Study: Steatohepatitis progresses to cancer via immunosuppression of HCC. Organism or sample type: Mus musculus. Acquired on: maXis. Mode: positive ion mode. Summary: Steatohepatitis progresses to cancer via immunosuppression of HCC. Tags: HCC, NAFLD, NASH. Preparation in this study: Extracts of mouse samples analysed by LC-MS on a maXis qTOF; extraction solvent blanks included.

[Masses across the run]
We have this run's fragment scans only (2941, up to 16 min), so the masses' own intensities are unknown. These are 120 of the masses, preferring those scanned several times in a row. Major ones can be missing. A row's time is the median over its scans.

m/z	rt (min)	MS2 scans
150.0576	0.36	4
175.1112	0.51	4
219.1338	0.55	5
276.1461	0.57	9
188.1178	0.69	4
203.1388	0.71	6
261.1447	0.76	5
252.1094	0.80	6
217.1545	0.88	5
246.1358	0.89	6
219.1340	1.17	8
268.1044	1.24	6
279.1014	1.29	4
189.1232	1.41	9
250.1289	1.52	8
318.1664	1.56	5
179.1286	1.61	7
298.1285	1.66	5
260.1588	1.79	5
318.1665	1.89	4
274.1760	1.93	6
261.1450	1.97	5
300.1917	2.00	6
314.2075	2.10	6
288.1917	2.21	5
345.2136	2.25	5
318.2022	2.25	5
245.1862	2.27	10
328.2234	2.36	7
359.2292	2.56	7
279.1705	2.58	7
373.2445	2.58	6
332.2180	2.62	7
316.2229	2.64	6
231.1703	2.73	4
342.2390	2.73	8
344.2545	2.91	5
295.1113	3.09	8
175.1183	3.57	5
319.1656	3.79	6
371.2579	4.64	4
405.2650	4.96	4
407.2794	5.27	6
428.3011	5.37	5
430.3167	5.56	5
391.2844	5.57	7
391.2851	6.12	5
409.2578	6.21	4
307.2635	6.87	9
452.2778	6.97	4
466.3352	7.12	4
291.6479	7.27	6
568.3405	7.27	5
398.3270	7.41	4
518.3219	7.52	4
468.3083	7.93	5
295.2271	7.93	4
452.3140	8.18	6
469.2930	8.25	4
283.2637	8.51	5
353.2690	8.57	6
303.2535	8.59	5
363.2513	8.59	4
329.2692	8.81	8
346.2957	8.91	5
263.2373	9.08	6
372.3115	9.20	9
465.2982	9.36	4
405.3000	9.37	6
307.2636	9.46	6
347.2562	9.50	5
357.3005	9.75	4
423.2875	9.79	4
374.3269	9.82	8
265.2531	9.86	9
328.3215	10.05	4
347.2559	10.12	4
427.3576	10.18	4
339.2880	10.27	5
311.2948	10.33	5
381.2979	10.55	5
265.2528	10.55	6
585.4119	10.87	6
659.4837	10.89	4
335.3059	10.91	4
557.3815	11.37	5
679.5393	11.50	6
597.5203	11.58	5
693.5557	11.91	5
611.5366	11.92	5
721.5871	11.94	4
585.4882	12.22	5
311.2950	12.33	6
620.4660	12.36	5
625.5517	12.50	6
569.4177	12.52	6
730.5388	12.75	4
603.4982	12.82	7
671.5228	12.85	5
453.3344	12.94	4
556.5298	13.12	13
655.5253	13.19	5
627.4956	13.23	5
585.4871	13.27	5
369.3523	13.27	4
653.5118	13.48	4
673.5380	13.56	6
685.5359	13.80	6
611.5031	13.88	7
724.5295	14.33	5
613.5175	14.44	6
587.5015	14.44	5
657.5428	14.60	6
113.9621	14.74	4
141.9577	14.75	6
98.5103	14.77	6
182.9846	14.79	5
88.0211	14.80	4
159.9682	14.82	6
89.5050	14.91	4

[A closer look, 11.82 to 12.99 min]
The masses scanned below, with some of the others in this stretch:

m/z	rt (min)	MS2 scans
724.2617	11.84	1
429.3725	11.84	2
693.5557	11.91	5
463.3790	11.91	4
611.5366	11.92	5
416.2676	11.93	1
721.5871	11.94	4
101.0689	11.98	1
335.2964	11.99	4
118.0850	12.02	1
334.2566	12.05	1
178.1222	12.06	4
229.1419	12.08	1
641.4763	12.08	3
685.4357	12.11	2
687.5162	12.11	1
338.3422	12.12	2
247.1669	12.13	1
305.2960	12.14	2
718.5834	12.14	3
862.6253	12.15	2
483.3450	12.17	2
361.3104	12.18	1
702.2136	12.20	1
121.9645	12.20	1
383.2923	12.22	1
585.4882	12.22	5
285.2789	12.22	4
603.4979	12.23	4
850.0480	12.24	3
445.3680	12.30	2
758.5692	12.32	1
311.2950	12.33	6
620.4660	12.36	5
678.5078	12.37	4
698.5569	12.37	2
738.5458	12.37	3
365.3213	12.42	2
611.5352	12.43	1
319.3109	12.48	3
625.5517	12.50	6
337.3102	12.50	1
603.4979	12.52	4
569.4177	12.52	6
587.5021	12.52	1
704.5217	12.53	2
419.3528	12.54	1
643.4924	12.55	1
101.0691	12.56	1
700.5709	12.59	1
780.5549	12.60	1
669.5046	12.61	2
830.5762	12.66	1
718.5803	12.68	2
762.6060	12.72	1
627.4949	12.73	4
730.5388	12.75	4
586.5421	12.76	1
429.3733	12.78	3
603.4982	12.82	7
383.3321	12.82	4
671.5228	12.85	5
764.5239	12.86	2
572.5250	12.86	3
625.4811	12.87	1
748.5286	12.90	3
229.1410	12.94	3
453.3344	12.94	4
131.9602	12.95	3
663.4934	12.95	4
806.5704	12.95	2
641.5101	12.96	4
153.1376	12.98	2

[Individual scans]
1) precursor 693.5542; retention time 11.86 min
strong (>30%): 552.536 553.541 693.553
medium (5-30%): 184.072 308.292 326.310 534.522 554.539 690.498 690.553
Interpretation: Composition C37H78N2O7P+; not identified further. Estimated probability 0.92. Class: Organic phosphoric acids and derivatives.
Peak formulas, by exact mass: m/z 693.553 precursor; m/z 534.522 C35H68NO2+; m/z 308.292 C20H38NO+; m/z 184.072 C5H15NO4P+

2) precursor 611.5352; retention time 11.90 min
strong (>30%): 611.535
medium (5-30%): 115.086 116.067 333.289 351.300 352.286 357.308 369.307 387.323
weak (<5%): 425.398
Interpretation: [M+H]+ of C36H70N2O5; probably NAOrn 15:0/16:0, CCCCCCCCCCCCCCC(=O)OC(CCCCCCCC)CCCCCCC(=O)NC(CCCN)C(=O)O or a near isomer. Estimated probability 0.81. Class: Carboxylic acids and derivatives. This scan alone may not settle the call.
Candidates for C36H70N2O5 [M+H]+, with the chance of each: NAOrn 15:0/16:0, CCCCCCCCCCCCCCC(=O)OC(CCCCCCCC)CCCCCCC(=O)NC(CCCN)C(=O)O (0.18); CCCCCCCCCCCCCC(=O)OC(CCCCCCCC)CCCCCCCC(=O)NC(CCCN)C(=O)O (0.10); 5-amino-2-(9-decanoyloxyhenicosanoylamino)pentanoic acid, CCCCCCCCCCCCC(CCCCCCCC(=O)NC(CCCN)C(=O)O)OC(=O)CCCCCCCCC (0.04); 5-amino-2-(9-dodecanoyloxynonadecanoylamino)pentanoic acid, CCCCCCCCCCCC(=O)OC(CCCCCCCCCC)CCCCCCCC(=O)NC(CCCN)C(=O)O (0.03); 5-amino-2-(9-undecanoyloxyicosanoylamino)pentanoic acid, CCCCCCCCCCCC(CCCCCCCC(=O)NC(CCCN)C(=O)O)OC(=O)CCCCCCCCCC (0.03); something else (0.62)
Peak formulas, by exact mass: m/z 611.535 precursor; m/z 425.398 C27H53O3+; m/z 357.308 C20H41N2O3+; m/z 351.300 C21H39N2O2+; m/z 333.289 C21H37N2O+; m/z 115.086 C5H11N2O+

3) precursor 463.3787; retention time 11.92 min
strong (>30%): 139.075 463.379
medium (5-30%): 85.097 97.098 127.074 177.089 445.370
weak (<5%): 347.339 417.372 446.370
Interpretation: Composition C29H51O4+; not identified further. Estimated probability 0.97.
Peak formulas, by exact mass: m/z 463.379 precursor; m/z 417.372 C28H49O2+ loss of CH2O2; m/z 139.075 C8H11O2+; m/z 127.074 C7H11O2+

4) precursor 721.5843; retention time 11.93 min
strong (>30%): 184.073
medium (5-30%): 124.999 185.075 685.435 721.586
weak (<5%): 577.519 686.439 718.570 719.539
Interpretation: C39H82N2O7P+; most likely C39H81N2O7P as [M+H]+. No structure assigned. This scan alone may not settle the call. Estimated probability 0.78.
Peak formulas, by exact mass: m/z 721.586 precursor; m/z 184.073 C5H15NO4P+; m/z 124.999 C2H6O4P+

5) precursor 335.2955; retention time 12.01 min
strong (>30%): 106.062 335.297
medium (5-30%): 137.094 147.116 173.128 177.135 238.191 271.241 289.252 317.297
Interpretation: Neutral losses: C2H6O to 289.252. Small ions: 147.116 C11H15+.

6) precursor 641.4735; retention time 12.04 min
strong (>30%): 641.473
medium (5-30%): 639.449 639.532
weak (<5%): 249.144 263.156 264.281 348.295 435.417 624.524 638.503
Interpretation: Best ion formula, uncertain: C38H66NaO6+. This ion alone may not settle the call.

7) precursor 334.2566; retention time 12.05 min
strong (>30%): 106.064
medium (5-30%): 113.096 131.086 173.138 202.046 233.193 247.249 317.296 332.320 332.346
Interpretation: Small ions: 173.138 C7H17N4O+.

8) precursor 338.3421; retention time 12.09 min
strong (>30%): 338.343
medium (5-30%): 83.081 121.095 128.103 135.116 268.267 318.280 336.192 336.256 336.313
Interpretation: Small ions: 135.116 C10H15+.

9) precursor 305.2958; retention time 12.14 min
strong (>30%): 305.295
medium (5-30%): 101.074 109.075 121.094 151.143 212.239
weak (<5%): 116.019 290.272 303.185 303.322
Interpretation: Best ion formula, uncertain: C20H37N2+. This scan alone may not settle the call.

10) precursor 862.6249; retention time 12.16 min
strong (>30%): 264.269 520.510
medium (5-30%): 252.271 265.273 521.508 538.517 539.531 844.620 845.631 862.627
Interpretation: Composition C46H88NO13+; not identified further.

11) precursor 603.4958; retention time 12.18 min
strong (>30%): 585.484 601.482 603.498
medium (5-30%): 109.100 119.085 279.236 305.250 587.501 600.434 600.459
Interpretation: Best ion formula, uncertain: C36H68NaO5+.

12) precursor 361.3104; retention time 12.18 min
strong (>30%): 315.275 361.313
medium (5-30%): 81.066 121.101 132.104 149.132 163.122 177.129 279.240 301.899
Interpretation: Small ions: 149.132 C11H17+, 121.101 C9H13+.

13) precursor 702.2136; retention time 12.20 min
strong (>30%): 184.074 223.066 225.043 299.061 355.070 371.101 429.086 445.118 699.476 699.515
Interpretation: Reads as siloxane background ion. This scan alone may not settle the call. Estimated probability 0.93.

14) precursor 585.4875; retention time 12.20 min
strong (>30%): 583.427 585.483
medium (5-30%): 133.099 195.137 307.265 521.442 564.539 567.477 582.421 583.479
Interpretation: Best ion formula, uncertain: C38H65O4+.

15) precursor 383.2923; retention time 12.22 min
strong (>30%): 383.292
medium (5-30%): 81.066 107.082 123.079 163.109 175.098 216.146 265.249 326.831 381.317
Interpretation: Best ion formula, uncertain: C24H40NaO2+. This ion alone may not settle the call.

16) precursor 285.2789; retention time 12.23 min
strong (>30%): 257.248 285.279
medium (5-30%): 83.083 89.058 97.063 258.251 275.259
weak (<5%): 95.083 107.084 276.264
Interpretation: Composition C18H37O2+; not identified further. This scan alone may not settle the call.

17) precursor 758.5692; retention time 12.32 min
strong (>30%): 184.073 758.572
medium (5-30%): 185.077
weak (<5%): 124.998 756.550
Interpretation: Level 3: PC 34:2 | C42H80NO8P | [M+H]+.
Peak formulas, by exact mass: m/z 758.572 precursor; m/z 184.073 C5H15NO4P+

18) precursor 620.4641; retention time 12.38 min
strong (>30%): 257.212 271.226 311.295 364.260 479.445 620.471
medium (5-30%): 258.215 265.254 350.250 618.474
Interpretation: Probably PE O-28:1, C33H66NO7P, as [M+H]+.

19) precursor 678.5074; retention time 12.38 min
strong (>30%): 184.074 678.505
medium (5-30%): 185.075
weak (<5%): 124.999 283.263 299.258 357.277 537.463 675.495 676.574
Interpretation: PC 28:0, C36H72NO8P, [M+H]+; phosphatidylcholine by its class-specific fragments.

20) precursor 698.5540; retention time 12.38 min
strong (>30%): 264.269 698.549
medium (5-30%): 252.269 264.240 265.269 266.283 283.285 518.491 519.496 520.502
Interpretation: Fragments are those of a hexosylceramide. Mass fits HexCer 18:1;O2/16:1, C40H75NO8, as [M+H]+.
Peak formulas, by exact mass: m/z 698.549 precursor; m/z 518.491 C34H64NO2+; m/z 266.283 C18H36N+

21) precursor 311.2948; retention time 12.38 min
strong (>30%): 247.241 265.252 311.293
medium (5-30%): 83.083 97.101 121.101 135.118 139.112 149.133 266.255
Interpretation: Composition C20H39O2+; not identified further. Estimated probability 0.97. Class: Fatty Acyls. This scan alone may not settle the call.
Peak formulas, by exact mass: m/z 311.293 precursor; m/z 265.252 C18H33O+ loss of C2H6O; m/z 247.241 C18H31+; m/z 139.112 C9H15O+; m/z 121.101 C9H13+; m/z 97.101 C7H13+

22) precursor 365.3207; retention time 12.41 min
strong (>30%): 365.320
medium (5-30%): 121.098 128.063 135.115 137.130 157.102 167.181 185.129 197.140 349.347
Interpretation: Best ion formula, uncertain: C27H41+. This scan alone may not settle the call.

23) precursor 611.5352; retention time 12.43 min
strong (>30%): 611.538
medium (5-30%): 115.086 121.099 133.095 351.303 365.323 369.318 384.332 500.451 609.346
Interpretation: Small ions: 115.086 C5H11N2O+.

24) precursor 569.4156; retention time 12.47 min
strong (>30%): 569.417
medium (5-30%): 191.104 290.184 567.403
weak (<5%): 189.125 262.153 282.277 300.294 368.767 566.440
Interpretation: Unassigned.

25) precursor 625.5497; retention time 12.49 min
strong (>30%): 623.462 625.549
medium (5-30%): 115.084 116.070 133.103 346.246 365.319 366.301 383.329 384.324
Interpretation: Best ion formula, uncertain: C37H73N2O5+. This scan alone may not settle the call.

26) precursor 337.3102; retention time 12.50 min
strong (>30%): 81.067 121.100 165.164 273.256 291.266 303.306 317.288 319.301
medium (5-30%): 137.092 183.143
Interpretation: Best ion formula, uncertain: C22H41O2+. Much of the strong signal is not assigned to this ion.

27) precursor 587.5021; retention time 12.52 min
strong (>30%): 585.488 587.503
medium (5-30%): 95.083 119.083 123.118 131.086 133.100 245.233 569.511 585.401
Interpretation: Best ion formula, uncertain: C38H67O4+. This scan alone may not settle the call.

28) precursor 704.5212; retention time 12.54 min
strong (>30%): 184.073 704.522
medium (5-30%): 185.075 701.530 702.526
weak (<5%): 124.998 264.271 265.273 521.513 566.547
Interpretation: Level 3: PC 30:1 | C38H74NO8P | [M+H]+.
Peak formulas, by exact mass: m/z 704.522 precursor; m/z 184.073 C5H15NO4P+

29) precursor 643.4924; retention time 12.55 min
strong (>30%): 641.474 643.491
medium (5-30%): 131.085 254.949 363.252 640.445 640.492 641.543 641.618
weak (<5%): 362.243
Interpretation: Best ion formula, uncertain: C38H68NaO6+. This scan alone may not settle the call.

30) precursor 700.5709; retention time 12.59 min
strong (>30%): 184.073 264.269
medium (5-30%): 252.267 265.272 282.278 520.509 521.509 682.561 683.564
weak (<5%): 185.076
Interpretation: [M+H]+ of HexCer 18:1;O2/16:0, C40H77NO8 (rule-based lipid annotation).
Peak formulas, by exact mass: m/z 682.561 C40H76NO7+ loss of H2O; m/z 282.278 C18H36NO+; m/z 252.267 C17H34N+

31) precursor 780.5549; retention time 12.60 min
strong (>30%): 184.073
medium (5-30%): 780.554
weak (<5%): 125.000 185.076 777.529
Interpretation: Level 3: PC 36:5 | C44H78NO8P | [M+H]+.
Peak formulas, by exact mass: m/z 780.554 precursor; m/z 184.073 C5H15NO4P+; m/z 125.000 C2H6O4P+

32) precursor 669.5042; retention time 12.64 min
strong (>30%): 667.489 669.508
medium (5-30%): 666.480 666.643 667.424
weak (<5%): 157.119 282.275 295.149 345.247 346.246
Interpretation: No annotation.

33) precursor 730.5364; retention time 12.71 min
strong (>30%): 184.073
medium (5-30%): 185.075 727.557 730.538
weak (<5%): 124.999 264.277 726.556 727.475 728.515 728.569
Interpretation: C40H77NO8P+; most likely C40H76NO8P as [M+H]+. No structure assigned. Estimated probability 0.82. Class: Glycerophospholipids. This scan alone may not settle the call.
Peak formulas, by exact mass: m/z 730.538 precursor; m/z 184.073 C5H15NO4P+; m/z 124.999 C2H6O4P+

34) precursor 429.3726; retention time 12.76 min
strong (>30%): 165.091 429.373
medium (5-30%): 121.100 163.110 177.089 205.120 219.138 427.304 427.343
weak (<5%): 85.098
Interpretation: Composition C29H49O2+; not identified further. Estimated probability 0.97.
Peak formulas, by exact mass: m/z 429.373 precursor; m/z 219.138 C14H19O2+; m/z 177.089 C11H13O2+; m/z 165.091 C10H13O2+; m/z 121.100 C9H13+

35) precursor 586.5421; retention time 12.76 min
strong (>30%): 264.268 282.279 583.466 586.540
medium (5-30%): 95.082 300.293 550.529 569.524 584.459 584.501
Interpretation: Best ion formula, uncertain: C35H72NO5+.

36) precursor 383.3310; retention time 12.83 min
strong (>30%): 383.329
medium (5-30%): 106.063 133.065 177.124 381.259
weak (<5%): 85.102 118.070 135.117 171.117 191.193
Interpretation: Best ion formula, uncertain: C27H43O+. This scan alone may not settle the call.

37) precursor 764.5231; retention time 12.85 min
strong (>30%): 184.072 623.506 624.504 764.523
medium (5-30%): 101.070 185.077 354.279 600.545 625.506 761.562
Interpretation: Composition C43H75NO8P+; not identified further.

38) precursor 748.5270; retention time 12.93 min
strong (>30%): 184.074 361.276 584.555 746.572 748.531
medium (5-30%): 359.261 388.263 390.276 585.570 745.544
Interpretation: Composition C43H75NO7P+; not identified further.

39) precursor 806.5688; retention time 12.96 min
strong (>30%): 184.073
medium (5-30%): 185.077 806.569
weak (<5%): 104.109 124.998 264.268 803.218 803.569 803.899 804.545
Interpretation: Level 3: PC 38:6 | C46H80NO8P | [M+H]+.
Peak formulas, by exact mass: m/z 806.569 precursor; m/z 264.268 C18H34N+; m/z 184.073 C5H15NO4P+

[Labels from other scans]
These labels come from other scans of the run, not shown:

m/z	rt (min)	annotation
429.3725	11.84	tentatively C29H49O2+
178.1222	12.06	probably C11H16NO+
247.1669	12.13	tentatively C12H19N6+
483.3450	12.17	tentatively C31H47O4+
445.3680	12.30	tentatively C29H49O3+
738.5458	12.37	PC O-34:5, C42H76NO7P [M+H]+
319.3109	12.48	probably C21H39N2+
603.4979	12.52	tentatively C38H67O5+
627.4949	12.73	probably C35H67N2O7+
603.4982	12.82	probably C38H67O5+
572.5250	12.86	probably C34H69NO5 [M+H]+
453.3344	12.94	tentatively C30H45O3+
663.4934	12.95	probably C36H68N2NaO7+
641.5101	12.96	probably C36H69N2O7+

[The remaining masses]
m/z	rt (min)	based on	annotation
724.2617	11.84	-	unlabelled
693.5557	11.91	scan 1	C37H78N2O7P+
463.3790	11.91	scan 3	C29H51O4+
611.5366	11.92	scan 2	likely NAOrn 15:0/16:0 or an isomer, C36H70N2O5 [M+H]+
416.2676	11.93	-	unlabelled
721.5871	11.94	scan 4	probably C39H81N2O7P [M+H]+
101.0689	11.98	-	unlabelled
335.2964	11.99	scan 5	unlabelled
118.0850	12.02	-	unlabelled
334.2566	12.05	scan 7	unlabelled
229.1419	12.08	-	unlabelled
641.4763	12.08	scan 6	tentatively C38H66NaO6+
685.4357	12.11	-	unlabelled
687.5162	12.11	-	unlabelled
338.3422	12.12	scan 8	unlabelled
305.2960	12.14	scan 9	tentatively C20H37N2+
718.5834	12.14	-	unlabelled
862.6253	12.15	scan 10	probably C46H88NO13+
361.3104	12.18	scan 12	unlabelled
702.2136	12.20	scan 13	probably a siloxane background ion
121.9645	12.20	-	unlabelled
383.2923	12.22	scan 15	tentatively C24H40NaO2+
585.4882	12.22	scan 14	tentatively C38H65O4+
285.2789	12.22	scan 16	probably C18H37O2+
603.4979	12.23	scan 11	tentatively C36H68NaO5+
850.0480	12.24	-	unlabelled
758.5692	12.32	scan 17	PC 34:2, C42H80NO8P [M+H]+
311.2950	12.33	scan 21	probably C20H39O2+
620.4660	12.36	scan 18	likely PE O-28:1, C33H66NO7P [M+H]+
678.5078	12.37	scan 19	PC 28:0, C36H72NO8P [M+H]+
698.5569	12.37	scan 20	HexCer 18:1;O2/16:1, C40H75NO8 [M+H]+
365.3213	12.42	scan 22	tentatively C27H41+
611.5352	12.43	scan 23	unlabelled
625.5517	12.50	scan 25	tentatively C37H73N2O5+
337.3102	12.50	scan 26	tentatively C22H41O2+ (the spectrum may be mixed)
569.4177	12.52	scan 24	unlabelled
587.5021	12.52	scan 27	tentatively C38H67O4+
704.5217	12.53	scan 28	PC 30:1, C38H74NO8P [M+H]+
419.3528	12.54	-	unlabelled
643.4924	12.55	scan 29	tentatively C38H68NaO6+
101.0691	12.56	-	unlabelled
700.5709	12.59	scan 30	HexCer 18:1;O2/16:0, C40H77NO8 [M+H]+
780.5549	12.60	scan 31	PC 36:5, C44H78NO8P [M+H]+
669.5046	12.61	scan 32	unlabelled
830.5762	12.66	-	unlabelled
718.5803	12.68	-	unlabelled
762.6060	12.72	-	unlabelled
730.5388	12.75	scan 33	probably C40H76NO8P [M+H]+
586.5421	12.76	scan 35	tentatively C35H72NO5+
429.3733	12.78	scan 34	C29H49O2+
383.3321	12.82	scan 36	tentatively C27H43O+
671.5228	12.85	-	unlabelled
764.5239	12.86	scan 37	probably C43H75NO8P+
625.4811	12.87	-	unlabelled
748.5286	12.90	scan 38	probably C43H75NO7P+
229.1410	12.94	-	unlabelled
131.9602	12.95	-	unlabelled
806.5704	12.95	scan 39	PC 38:6, C46H80NO8P [M+H]+
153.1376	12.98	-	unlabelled